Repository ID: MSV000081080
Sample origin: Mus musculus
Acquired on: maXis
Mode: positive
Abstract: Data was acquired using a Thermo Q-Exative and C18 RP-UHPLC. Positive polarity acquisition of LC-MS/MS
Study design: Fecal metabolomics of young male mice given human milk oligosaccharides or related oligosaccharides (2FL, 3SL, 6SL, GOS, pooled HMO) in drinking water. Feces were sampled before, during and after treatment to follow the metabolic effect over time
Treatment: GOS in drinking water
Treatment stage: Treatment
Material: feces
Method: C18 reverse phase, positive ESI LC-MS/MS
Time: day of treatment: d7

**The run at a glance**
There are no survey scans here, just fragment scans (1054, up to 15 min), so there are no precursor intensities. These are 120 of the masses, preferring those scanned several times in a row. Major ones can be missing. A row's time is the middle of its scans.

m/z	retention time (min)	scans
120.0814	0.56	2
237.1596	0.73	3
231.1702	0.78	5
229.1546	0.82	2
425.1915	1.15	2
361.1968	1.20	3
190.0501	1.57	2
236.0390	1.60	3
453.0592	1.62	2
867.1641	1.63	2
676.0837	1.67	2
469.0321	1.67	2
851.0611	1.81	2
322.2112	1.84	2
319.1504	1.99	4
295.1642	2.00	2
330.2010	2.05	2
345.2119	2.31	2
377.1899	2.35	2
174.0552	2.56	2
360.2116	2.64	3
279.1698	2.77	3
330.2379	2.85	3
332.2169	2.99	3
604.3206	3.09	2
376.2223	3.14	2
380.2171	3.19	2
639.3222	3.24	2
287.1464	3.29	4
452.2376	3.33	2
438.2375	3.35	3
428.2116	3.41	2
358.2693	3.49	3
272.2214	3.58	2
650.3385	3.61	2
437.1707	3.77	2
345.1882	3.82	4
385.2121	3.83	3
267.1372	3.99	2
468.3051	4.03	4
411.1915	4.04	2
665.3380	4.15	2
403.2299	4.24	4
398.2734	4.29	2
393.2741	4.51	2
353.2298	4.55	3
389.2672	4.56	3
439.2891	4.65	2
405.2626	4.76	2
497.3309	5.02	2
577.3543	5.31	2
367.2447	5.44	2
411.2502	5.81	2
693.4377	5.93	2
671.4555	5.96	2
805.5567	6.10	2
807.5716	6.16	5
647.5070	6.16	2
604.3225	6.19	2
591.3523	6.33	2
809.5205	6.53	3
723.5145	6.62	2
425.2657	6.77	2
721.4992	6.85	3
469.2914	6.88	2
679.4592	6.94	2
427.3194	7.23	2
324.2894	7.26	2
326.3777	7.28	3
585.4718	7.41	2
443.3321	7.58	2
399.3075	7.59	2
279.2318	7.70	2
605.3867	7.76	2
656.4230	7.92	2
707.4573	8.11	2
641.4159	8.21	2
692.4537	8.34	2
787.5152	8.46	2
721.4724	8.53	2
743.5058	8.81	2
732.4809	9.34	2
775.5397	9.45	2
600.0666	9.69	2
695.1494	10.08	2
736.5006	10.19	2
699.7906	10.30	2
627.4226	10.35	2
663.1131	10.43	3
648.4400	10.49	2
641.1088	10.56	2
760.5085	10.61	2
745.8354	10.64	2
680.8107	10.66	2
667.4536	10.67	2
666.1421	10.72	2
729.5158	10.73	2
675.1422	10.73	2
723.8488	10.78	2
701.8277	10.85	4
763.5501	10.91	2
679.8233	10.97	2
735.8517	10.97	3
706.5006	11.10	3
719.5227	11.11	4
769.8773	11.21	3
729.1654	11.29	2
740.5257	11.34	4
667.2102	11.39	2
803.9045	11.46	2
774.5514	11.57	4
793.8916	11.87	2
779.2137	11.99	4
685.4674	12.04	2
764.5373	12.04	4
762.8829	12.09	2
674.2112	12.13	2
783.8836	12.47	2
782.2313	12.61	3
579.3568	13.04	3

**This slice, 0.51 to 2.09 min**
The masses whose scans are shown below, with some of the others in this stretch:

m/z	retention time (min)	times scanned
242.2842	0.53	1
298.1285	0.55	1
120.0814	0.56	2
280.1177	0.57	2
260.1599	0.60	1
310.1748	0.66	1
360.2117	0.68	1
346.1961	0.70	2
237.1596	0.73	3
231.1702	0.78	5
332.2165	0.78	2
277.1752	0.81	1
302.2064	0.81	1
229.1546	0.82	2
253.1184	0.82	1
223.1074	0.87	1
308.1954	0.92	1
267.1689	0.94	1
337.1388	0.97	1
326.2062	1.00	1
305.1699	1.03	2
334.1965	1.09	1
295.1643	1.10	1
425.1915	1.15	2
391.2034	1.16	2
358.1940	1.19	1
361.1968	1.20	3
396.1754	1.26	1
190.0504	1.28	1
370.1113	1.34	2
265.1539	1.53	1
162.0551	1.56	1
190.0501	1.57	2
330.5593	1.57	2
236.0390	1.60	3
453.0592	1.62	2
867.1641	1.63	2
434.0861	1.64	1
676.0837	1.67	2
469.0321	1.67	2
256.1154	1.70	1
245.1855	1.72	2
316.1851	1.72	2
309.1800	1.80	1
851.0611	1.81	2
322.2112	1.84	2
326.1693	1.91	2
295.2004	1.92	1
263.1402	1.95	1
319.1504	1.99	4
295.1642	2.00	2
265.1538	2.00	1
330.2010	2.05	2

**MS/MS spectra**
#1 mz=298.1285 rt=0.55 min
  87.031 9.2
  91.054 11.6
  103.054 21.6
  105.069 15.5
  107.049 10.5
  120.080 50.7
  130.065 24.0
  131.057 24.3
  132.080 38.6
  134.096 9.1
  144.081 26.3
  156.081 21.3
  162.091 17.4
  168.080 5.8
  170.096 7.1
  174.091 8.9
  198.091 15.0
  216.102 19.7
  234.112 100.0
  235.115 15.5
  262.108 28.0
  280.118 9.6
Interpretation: Likely formula C14H19NO6 ([M+H]+, ion C14H20NO6+). Class: Carboxylic acids and derivatives.
Structure candidates for C14H19NO6 [M+H]+, most likely first:
O=C(O)C(Cc1ccccc1)NCC1(O)OCC(O)C1O (0.28)
O=CC(NC(Cc1ccccc1)C(=O)O)C(O)C(O)CO (in silico) (0.05)
O=C(O)C(Cc1ccccc1)N=CC(O)C(O)C(O)CO (in silico) (0.03)
none of these (0.64)
Peak assignments:
m/z 91.054 C7H7+
m/z 103.054 C8H7+
m/z 105.069 C8H9+
m/z 107.049 C7H7O+
m/z 120.080 C8H10N+
m/z 130.065 C9H8N+
m/z 132.080 C9H10N+
m/z 134.096 C9H12N+
m/z 144.081 C10H10N+
m/z 156.081 C11H10N+
m/z 162.091 C10H12NO+
m/z 168.080 C12H10N+
m/z 170.096 C12H12N+
m/z 174.091 C11H12NO+
m/z 198.091 C13H12NO+
m/z 216.102 C13H14NO2+
m/z 234.112 C13H16NO3+ loss of CH2O2 + H2O
m/z 262.108 C14H16NO4+ loss of 2 H2O
m/z 280.118 C14H18NO5+ loss of H2O

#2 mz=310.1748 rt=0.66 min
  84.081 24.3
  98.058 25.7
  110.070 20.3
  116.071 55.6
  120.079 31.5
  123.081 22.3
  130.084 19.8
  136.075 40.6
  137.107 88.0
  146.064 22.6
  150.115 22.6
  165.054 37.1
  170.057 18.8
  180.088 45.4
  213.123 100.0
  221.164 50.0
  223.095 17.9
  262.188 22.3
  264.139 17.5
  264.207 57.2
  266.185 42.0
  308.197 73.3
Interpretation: Ion formula probably C15H24N3O4+.
Structure candidates for C15H23N3O4 [M+H]+, most likely first:
tyrosyllysine, NCCCCC(NC(=O)C(N)Cc1ccc(O)cc1)C(=O)O (0.19)
H-Lys-Tyr-OH, NCCCCC(N)C(=O)NC(Cc1ccc(O)cc1)C(=O)O (0.04)
Pro-Pro-Pro, O=C(O)C1CCCN1C(=O)C1CCCN1C(=O)C1CCCN1 (0.04)
none of these (0.73)
Peak assignments:
m/z 84.081 C5H10N+
m/z 110.070 C5H8N3+
m/z 116.071 C5H10NO2+
m/z 123.081 C8H11O+
m/z 136.075 C8H10NO+
m/z 137.107 C8H13N2+
m/z 150.115 C9H14N2+•
m/z 165.054 C9H9O3+
m/z 170.057 C8H10O4+•
m/z 213.123 C10H17N2O3+ loss of C5H7NO
m/z 221.164 C13H21N2O+ loss of C2H3NO3
m/z 223.095 C12H15O4+ loss of C3H9N3
m/z 266.185 C14H24N3O2+ loss of CO2

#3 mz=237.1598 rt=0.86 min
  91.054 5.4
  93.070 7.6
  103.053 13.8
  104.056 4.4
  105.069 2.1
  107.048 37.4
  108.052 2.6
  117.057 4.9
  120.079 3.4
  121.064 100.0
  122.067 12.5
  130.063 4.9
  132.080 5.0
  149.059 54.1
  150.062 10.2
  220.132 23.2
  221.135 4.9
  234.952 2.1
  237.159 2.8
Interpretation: Likely formula C13H20N2O2 ([M+H]+, ion C13H21N2O2+). Class: Benzene and substituted derivatives.
Structure candidates for C13H20N2O2 [M+H]+, most likely first:
NCCCCNC(=O)CCc1cccc(O)c1 (in silico) (0.17)
N-(4-aminobutyl)-3-(2-hydroxyphenyl)propanamide, NCCCCNC(=O)CCc1ccccc1O (0.05)
none of these (0.78)
Peak assignments:
m/z 91.054 C7H7+
m/z 93.070 C7H9+
m/z 107.048 C7H7O+
m/z 121.064 C8H9O+
m/z 132.080 C9H10N+
m/z 149.059 C9H9O2+ loss of C4H12N2
m/z 220.132 C13H18NO2+ loss of NH3
m/z 237.159 C13H21N2O2+ (precursor)

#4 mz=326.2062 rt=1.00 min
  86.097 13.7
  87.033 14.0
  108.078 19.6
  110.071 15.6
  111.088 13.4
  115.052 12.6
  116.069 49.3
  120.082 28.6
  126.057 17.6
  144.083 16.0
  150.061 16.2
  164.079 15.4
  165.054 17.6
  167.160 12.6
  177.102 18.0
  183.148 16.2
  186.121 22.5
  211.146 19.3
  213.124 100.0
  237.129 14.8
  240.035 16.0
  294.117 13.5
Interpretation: Ion formula probably C16H28N3O4+.

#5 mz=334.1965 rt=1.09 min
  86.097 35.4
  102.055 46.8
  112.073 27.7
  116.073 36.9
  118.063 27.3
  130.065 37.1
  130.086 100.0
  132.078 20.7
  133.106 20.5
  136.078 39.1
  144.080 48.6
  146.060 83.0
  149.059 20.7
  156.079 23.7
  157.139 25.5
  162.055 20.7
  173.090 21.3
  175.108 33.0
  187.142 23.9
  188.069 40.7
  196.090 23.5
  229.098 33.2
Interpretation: Ion formula probably C14H28N3O6+. The call may need more than this one scan.
Peak assignments:
m/z 86.097 C5H12N+
m/z 102.055 C4H8NO2+
m/z 130.065 C9H8N+
m/z 130.086 C6H12NO2+
m/z 144.080 C10H10N+
m/z 146.060 C9H8NO+
m/z 149.059 C9H9O2+
m/z 156.079 C11H10N+
m/z 162.055 C9H8NO2+

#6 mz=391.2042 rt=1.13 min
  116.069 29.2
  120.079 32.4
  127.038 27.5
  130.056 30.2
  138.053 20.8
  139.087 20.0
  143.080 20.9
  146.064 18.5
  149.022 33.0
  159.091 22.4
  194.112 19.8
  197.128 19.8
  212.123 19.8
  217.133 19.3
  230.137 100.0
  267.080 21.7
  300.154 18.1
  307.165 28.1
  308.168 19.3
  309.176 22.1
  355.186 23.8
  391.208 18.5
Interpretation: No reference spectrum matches. No confident formula. Fragments with one fitting formula: 159.091 C10H11N2+, 139.087 C7H11N2O+.

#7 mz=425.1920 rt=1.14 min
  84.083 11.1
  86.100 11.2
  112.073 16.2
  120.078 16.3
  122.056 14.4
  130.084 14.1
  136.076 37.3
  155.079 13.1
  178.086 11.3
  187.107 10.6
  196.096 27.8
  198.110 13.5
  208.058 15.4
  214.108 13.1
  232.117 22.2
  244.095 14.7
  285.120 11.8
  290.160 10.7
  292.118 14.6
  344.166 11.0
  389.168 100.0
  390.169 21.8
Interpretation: Likely formula C20H28N2O8 ([M+H]+, ion C20H29N2O8+). Class: Carboxylic acids and derivatives. A better scan would help confirm this.
Structure candidates for C20H28N2O8 [M+H]+, most likely first:
O=C(O)C(Cc1ccccc1)NC(=O)C1CCCN1CC(=O)C(O)C(O)C(O)CO (in silico) (0.14)
O=C(O)C(Cc1ccccc1)NC(=O)C1CCCN1CC1(O)OC(CO)C(O)C1O (in silico) (0.05)
none of these (0.81)
Peak assignments:
m/z 136.076 C8H10NO+
m/z 178.086 C10H12NO2+
m/z 187.107 C8H15N2O3+
m/z 196.096 C10H14NO3+
m/z 214.108 C13H14N2O+•
m/z 232.117 C10H18NO5+
m/z 244.095 C14H14NO3+
m/z 285.120 C13H19NO6+•
m/z 290.160 C13H24NO6+
m/z 292.118 C15H18NO5+
m/z 389.168 C20H25N2O6+ loss of 2 H2O

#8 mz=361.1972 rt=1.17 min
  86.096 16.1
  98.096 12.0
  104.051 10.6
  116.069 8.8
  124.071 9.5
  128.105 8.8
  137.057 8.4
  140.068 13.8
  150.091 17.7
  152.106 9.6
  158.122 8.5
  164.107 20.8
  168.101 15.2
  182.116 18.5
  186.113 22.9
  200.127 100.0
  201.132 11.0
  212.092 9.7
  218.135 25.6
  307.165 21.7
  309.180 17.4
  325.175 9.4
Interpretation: The ion is C16H29N2O7+.
Peak assignments:
m/z 86.096 C5H12N+
m/z 98.096 C6H12N+
m/z 150.091 C9H12NO+
m/z 152.106 C9H14NO+
m/z 164.107 C10H14NO+
m/z 168.101 C9H14NO2+
m/z 200.127 C10H18NO3+
m/z 212.092 C10H14NO4+
m/z 307.165 C16H23N2O4+ loss of 3 H2O
m/z 325.175 C16H25N2O5+ loss of 2 H2O

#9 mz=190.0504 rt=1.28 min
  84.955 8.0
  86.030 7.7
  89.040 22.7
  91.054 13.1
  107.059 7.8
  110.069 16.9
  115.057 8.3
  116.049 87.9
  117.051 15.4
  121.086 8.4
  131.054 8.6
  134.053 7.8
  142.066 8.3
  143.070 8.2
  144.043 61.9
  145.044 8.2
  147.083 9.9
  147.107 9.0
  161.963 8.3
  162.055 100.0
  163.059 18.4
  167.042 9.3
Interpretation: [M+H]+ of C10H7NO3, probably Kynurenic acid, O=C(O)c1cc(=O)c2ccccc2[nH]1. Class: Quinolines and derivatives. A better scan would help confirm this.
Structure candidates for C10H7NO3 [M+H]+, most likely first:
Kynurenic acid, O=C(O)c1cc(=O)c2ccccc2[nH]1 (0.82)
none of these (0.18)
Peak assignments:
m/z 91.054 C7H7+ loss of C3HNO3
m/z 116.049 C8H6N+ loss of C2H2O3
m/z 144.043 C9H6NO+ loss of CH2O2
m/z 162.055 C9H8NO2+ loss of CO

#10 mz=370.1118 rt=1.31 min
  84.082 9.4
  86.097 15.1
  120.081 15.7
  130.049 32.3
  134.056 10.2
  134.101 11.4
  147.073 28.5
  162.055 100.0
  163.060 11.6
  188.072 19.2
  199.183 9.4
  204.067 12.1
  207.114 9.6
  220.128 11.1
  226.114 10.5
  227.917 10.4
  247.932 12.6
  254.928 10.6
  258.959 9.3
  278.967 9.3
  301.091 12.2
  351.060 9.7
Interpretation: Ion formula probably C16H20NO9+. A better scan would help confirm this.
Peak assignments:
m/z 86.097 C5H12N+
m/z 120.081 C8H10N+
m/z 130.049 C5H8NO3+
m/z 162.055 C9H8NO2+
m/z 301.091 C13H17O8+ loss of C3H3NO

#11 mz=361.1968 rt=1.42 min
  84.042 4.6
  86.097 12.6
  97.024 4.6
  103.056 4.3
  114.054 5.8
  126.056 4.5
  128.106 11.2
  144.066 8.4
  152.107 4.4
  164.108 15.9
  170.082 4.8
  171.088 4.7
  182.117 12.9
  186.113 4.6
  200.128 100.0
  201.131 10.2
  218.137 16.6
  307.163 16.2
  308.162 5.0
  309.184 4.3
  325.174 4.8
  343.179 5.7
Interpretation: The ion is C16H29N2O7+.
Peak assignments:
m/z 86.097 C5H12N+
m/z 114.054 C5H8NO2+
m/z 144.066 C6H10NO3+
m/z 152.107 C9H14NO+
m/z 182.117 C10H16NO2+
m/z 186.113 C9H16NO3+
m/z 200.128 C10H18NO3+
m/z 218.137 C10H20NO4+
m/z 307.163 C16H23N2O4+ loss of 3 H2O
m/z 325.174 C16H25N2O5+ loss of 2 H2O

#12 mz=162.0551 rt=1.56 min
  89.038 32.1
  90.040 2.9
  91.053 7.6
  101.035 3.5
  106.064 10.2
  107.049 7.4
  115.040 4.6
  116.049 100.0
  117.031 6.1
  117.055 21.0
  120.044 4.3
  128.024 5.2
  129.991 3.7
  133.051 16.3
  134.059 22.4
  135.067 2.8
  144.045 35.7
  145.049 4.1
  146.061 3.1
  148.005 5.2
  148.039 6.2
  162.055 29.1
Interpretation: The ion is C9H8NO2+. Class: Quinolines and derivatives.
Peak assignments:
m/z 89.038 C7H5+ loss of C2H3NO2
m/z 91.053 C7H7+ loss of C2HNO2
m/z 106.064 C7H8N+ loss of C2O2
m/z 107.049 C7H7O+ loss of C2HNO
m/z 116.049 C8H6N+ loss of CH2O2
m/z 120.044 C7H6NO+ loss of C2H2O
m/z 133.051 C8H7NO+•
m/z 134.059 C8H8NO+ loss of CO
m/z 144.045 C9H6NO+ loss of H2O
m/z 148.039 C8H6NO2+ loss of CH2
m/z 162.055 C9H8NO2+ (precursor)

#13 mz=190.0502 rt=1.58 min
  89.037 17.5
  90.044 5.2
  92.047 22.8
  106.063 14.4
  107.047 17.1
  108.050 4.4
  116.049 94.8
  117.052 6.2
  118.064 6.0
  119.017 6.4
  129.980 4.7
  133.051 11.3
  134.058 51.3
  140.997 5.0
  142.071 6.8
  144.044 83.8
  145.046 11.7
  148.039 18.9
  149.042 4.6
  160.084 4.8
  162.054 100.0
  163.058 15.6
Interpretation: The ion is C10H8NO3+.
Peak assignments:
m/z 89.037 C7H5+
m/z 116.049 C8H6N+ loss of C2H2O3
m/z 118.064 C8H8N+ loss of C2O3
m/z 144.044 C9H6NO+ loss of CH2O2
m/z 148.039 C8H6NO2+ loss of C2H2O
m/z 162.054 C9H8NO2+ loss of CO

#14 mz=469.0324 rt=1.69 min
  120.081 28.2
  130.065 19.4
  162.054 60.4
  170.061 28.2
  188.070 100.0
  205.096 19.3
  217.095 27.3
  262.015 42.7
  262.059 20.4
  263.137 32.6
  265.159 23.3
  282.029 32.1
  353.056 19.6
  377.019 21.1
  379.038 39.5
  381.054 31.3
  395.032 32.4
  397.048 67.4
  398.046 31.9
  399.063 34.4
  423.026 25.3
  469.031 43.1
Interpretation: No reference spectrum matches. Formula candidates: C16H18N2NaO9S2+, score 0.21; C19H12F3N2O7S+, score 0.17. Precursor loses CH2O2 to 423.026, C2H2O3 to 395.032. Fragments with one fitting formula: 130.065 C9H8N+, 120.081 C8H10N+.

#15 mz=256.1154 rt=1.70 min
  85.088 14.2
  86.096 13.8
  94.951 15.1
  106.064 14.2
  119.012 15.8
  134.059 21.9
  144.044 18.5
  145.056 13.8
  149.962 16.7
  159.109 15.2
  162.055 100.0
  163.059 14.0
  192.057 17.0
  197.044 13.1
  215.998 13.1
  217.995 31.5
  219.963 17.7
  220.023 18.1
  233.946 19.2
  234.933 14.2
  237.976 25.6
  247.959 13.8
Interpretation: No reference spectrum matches. No confident formula. Fragments with one fitting formula: 106.064 C7H8N+, 86.096 C5H12N+.

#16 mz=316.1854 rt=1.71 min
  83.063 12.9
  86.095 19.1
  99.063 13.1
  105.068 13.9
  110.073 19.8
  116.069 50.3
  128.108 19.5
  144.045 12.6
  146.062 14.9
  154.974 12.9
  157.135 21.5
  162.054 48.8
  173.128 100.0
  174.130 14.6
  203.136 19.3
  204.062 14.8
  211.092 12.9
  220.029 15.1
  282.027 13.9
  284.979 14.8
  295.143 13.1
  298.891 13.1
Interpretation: Ion formula probably C14H26N3O5+.

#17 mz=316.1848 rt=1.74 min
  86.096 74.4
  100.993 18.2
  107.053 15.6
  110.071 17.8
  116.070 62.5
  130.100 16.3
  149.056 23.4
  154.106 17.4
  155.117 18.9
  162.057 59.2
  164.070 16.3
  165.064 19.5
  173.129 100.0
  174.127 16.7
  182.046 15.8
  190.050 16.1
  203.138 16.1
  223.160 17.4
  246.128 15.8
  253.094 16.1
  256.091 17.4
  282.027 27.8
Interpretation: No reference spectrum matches. No confident formula. Fragments with one fitting formula: 174.127 C12H16N+, 116.070 C5H10NO2+, 110.071 C5H8N3+, 86.096 C5H12N+.

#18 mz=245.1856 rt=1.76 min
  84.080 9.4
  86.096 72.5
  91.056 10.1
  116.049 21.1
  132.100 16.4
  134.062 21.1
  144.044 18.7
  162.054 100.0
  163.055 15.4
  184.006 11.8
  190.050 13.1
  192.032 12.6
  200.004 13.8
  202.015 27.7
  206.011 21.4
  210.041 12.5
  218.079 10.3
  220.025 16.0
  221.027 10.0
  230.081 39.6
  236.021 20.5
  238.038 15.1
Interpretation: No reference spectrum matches. No confident formula. Fragments with one fitting formula: 86.096 C5H12N+, 84.080 C5H10N+.

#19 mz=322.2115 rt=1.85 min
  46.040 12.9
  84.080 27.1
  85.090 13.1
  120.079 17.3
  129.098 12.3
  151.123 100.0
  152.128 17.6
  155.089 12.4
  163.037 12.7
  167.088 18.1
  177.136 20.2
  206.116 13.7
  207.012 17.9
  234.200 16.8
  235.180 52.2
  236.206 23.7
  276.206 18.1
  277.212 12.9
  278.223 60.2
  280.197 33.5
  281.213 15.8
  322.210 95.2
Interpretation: Ion formula probably C17H28N3O3+.

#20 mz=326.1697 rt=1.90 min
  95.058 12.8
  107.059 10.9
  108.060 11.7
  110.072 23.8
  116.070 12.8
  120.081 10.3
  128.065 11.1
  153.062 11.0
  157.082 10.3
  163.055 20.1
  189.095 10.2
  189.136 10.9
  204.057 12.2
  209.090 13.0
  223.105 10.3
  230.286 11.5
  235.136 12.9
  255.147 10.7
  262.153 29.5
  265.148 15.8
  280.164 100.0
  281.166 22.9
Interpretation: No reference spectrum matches. Formula candidates: C15H24N3O5+, score 0.64. The first would be C15H23N3O5 as [M+H]+. Assuming C15H24N3O5+: peaks explained: 280.164 C14H22N3O3+, 120.081 C8H10N+, 116.070 C5H10NO2+, 107.059 C6H7N2+. Precursor loses CH2O2 to 280.164, CH2O2 + H2O to 262.153.

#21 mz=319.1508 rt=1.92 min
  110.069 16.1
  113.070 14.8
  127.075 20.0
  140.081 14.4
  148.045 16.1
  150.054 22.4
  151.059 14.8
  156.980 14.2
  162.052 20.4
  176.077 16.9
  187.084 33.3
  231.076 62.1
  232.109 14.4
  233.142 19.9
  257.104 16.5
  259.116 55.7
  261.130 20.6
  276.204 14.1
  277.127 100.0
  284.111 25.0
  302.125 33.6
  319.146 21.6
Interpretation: Ion formula probably C14H19N6O3+. A better scan would help confirm this.

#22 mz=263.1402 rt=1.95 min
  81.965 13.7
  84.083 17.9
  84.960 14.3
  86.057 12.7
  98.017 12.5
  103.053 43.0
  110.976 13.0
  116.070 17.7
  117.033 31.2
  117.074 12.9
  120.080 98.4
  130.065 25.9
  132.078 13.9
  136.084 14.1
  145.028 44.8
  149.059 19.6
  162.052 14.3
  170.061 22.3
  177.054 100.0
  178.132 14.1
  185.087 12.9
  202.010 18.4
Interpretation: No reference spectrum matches. No confident formula. Fragments with one fitting formula: 130.065 C9H8N+, 120.080 C8H10N+, 116.070 C5H10NO2+.

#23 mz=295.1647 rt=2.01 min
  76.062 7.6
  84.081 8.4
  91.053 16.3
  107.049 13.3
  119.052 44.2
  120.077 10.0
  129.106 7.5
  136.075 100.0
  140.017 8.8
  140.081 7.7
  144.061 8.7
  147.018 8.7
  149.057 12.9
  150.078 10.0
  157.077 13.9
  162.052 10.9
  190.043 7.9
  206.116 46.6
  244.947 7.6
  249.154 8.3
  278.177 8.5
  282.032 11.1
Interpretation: Likely formula C15H22N2O4 ([M+H]+, ion C15H23N2O4+). Class: Carboxylic acids and derivatives.
Peak assignments:
m/z 84.081 C5H10N+
m/z 91.053 C7H7+
m/z 107.049 C7H7O+
m/z 136.075 C8H10NO+
m/z 150.078 C8H10N2O+•
m/z 206.116 C12H16NO2+ loss of C3H7NO2

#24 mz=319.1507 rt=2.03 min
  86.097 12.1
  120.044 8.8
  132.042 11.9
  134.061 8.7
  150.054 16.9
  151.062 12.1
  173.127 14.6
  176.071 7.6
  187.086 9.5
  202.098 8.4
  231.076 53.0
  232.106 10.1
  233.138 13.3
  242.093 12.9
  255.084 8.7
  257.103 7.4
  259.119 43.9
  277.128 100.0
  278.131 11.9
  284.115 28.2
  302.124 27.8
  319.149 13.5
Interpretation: Likely formula C14H18N6O3 ([M+H]+, ion C14H19N6O3+).
Peak assignments:
m/z 86.097 C5H12N+
m/z 120.044 C7H6NO+
m/z 132.042 C6H4N4+•
m/z 134.061 C8H8NO+
m/z 150.054 C8H8NO2+
m/z 151.062 C8H9NO2+•
m/z 187.086 C11H11N2O+
m/z 202.098 C11H12N3O+
m/z 231.076 C12H11N2O3+ loss of C2H8N4
m/z 232.106 C10H12N6O+•
m/z 233.138 C12H17N4O+ loss of C2H2N2O2
m/z 242.093 C13H12N3O2+ loss of CH7N3O
m/z 257.103 C13H13N4O2+ loss of CH6N2O
m/z 259.119 C13H15N4O2+ loss of CH4N2O
m/z 277.128 C13H17N4O3+ loss of CH2N2
m/z 284.115 C14H14N5O2+ loss of H2O + NH3
m/z 302.124 C14H16N5O3+ loss of NH3
m/z 319.149 C14H19N6O3+ (precursor)

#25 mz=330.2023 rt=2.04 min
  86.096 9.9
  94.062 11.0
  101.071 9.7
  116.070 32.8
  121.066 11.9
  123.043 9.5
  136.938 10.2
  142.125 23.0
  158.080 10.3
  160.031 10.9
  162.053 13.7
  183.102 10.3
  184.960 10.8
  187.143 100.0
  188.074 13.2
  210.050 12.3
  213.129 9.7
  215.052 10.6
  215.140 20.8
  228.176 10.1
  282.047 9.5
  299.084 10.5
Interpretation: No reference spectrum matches. Formula candidates: C15H28N3O5+, score 0.21. Fragments with one fitting formula: 116.070 C5H10NO2+, 101.071 C4H9N2O+, 86.096 C5H12N+.

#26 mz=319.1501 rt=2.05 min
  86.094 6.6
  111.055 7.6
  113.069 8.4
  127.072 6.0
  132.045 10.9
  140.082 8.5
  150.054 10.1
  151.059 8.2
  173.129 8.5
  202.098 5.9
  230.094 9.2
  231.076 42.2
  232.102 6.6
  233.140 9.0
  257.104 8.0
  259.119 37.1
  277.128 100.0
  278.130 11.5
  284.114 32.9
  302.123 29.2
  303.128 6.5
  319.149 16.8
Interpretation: Likely formula C14H18N6O3 ([M+H]+, ion C14H19N6O3+). A better scan would help confirm this.
Peak assignments:
m/z 111.055 C5H7N2O+
m/z 140.082 C6H10N3O+
m/z 150.054 C8H8NO2+
m/z 231.076 C12H11N2O3+ loss of C2H8N4
m/z 233.140 C12H17N4O+ loss of C2H2N2O2
m/z 259.119 C13H15N4O2+ loss of CH4N2O
m/z 277.128 C13H17N4O3+ loss of CH2N2
m/z 284.114 C14H14N5O2+ loss of H2O + NH3
m/z 302.123 C14H16N5O3+ loss of NH3
m/z 319.149 C14H19N6O3+ (precursor)

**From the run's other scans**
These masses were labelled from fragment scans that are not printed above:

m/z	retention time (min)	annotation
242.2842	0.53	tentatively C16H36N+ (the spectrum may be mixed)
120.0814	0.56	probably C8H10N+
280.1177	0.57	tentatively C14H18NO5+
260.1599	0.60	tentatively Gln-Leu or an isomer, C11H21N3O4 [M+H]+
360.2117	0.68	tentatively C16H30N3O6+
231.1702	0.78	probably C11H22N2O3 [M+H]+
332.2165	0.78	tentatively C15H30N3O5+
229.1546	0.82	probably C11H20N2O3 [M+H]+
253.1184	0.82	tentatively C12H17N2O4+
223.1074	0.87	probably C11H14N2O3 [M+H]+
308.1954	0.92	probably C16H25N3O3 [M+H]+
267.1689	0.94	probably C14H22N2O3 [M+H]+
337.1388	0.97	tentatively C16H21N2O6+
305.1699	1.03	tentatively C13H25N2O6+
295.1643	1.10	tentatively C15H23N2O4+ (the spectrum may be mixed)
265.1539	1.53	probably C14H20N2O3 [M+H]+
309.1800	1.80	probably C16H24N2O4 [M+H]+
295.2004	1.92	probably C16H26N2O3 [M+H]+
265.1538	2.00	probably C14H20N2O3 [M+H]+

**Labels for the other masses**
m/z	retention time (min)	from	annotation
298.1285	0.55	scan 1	probably C14H19NO6 [M+H]+
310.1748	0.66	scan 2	tentatively C15H24N3O4+
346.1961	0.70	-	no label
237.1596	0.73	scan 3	probably C13H20N2O2 [M+H]+
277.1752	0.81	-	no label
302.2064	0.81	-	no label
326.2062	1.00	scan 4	tentatively C16H28N3O4+
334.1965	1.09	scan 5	tentatively C14H28N3O6+
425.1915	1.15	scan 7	probably C20H28N2O8 [M+H]+
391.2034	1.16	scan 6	no label
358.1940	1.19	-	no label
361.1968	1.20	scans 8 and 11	C16H29N2O7+
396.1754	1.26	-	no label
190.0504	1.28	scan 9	likely Kynurenic acid, C10H7NO3 [M+H]+
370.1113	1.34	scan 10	tentatively C16H20NO9+
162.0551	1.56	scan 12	C9H8NO2+
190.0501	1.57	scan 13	C10H8NO3+
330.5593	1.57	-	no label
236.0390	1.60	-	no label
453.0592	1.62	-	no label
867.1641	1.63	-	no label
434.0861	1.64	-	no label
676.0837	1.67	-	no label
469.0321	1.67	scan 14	no label
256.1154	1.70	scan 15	no label
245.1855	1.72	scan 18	no label
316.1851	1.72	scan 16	tentatively C14H26N3O5+
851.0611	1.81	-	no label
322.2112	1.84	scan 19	tentatively C17H28N3O3+
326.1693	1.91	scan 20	no label
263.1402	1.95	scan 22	no label
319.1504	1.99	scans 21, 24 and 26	probably C14H18N6O3 [M+H]+
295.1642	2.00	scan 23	probably C15H22N2O4 [M+H]+
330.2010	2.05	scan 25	no label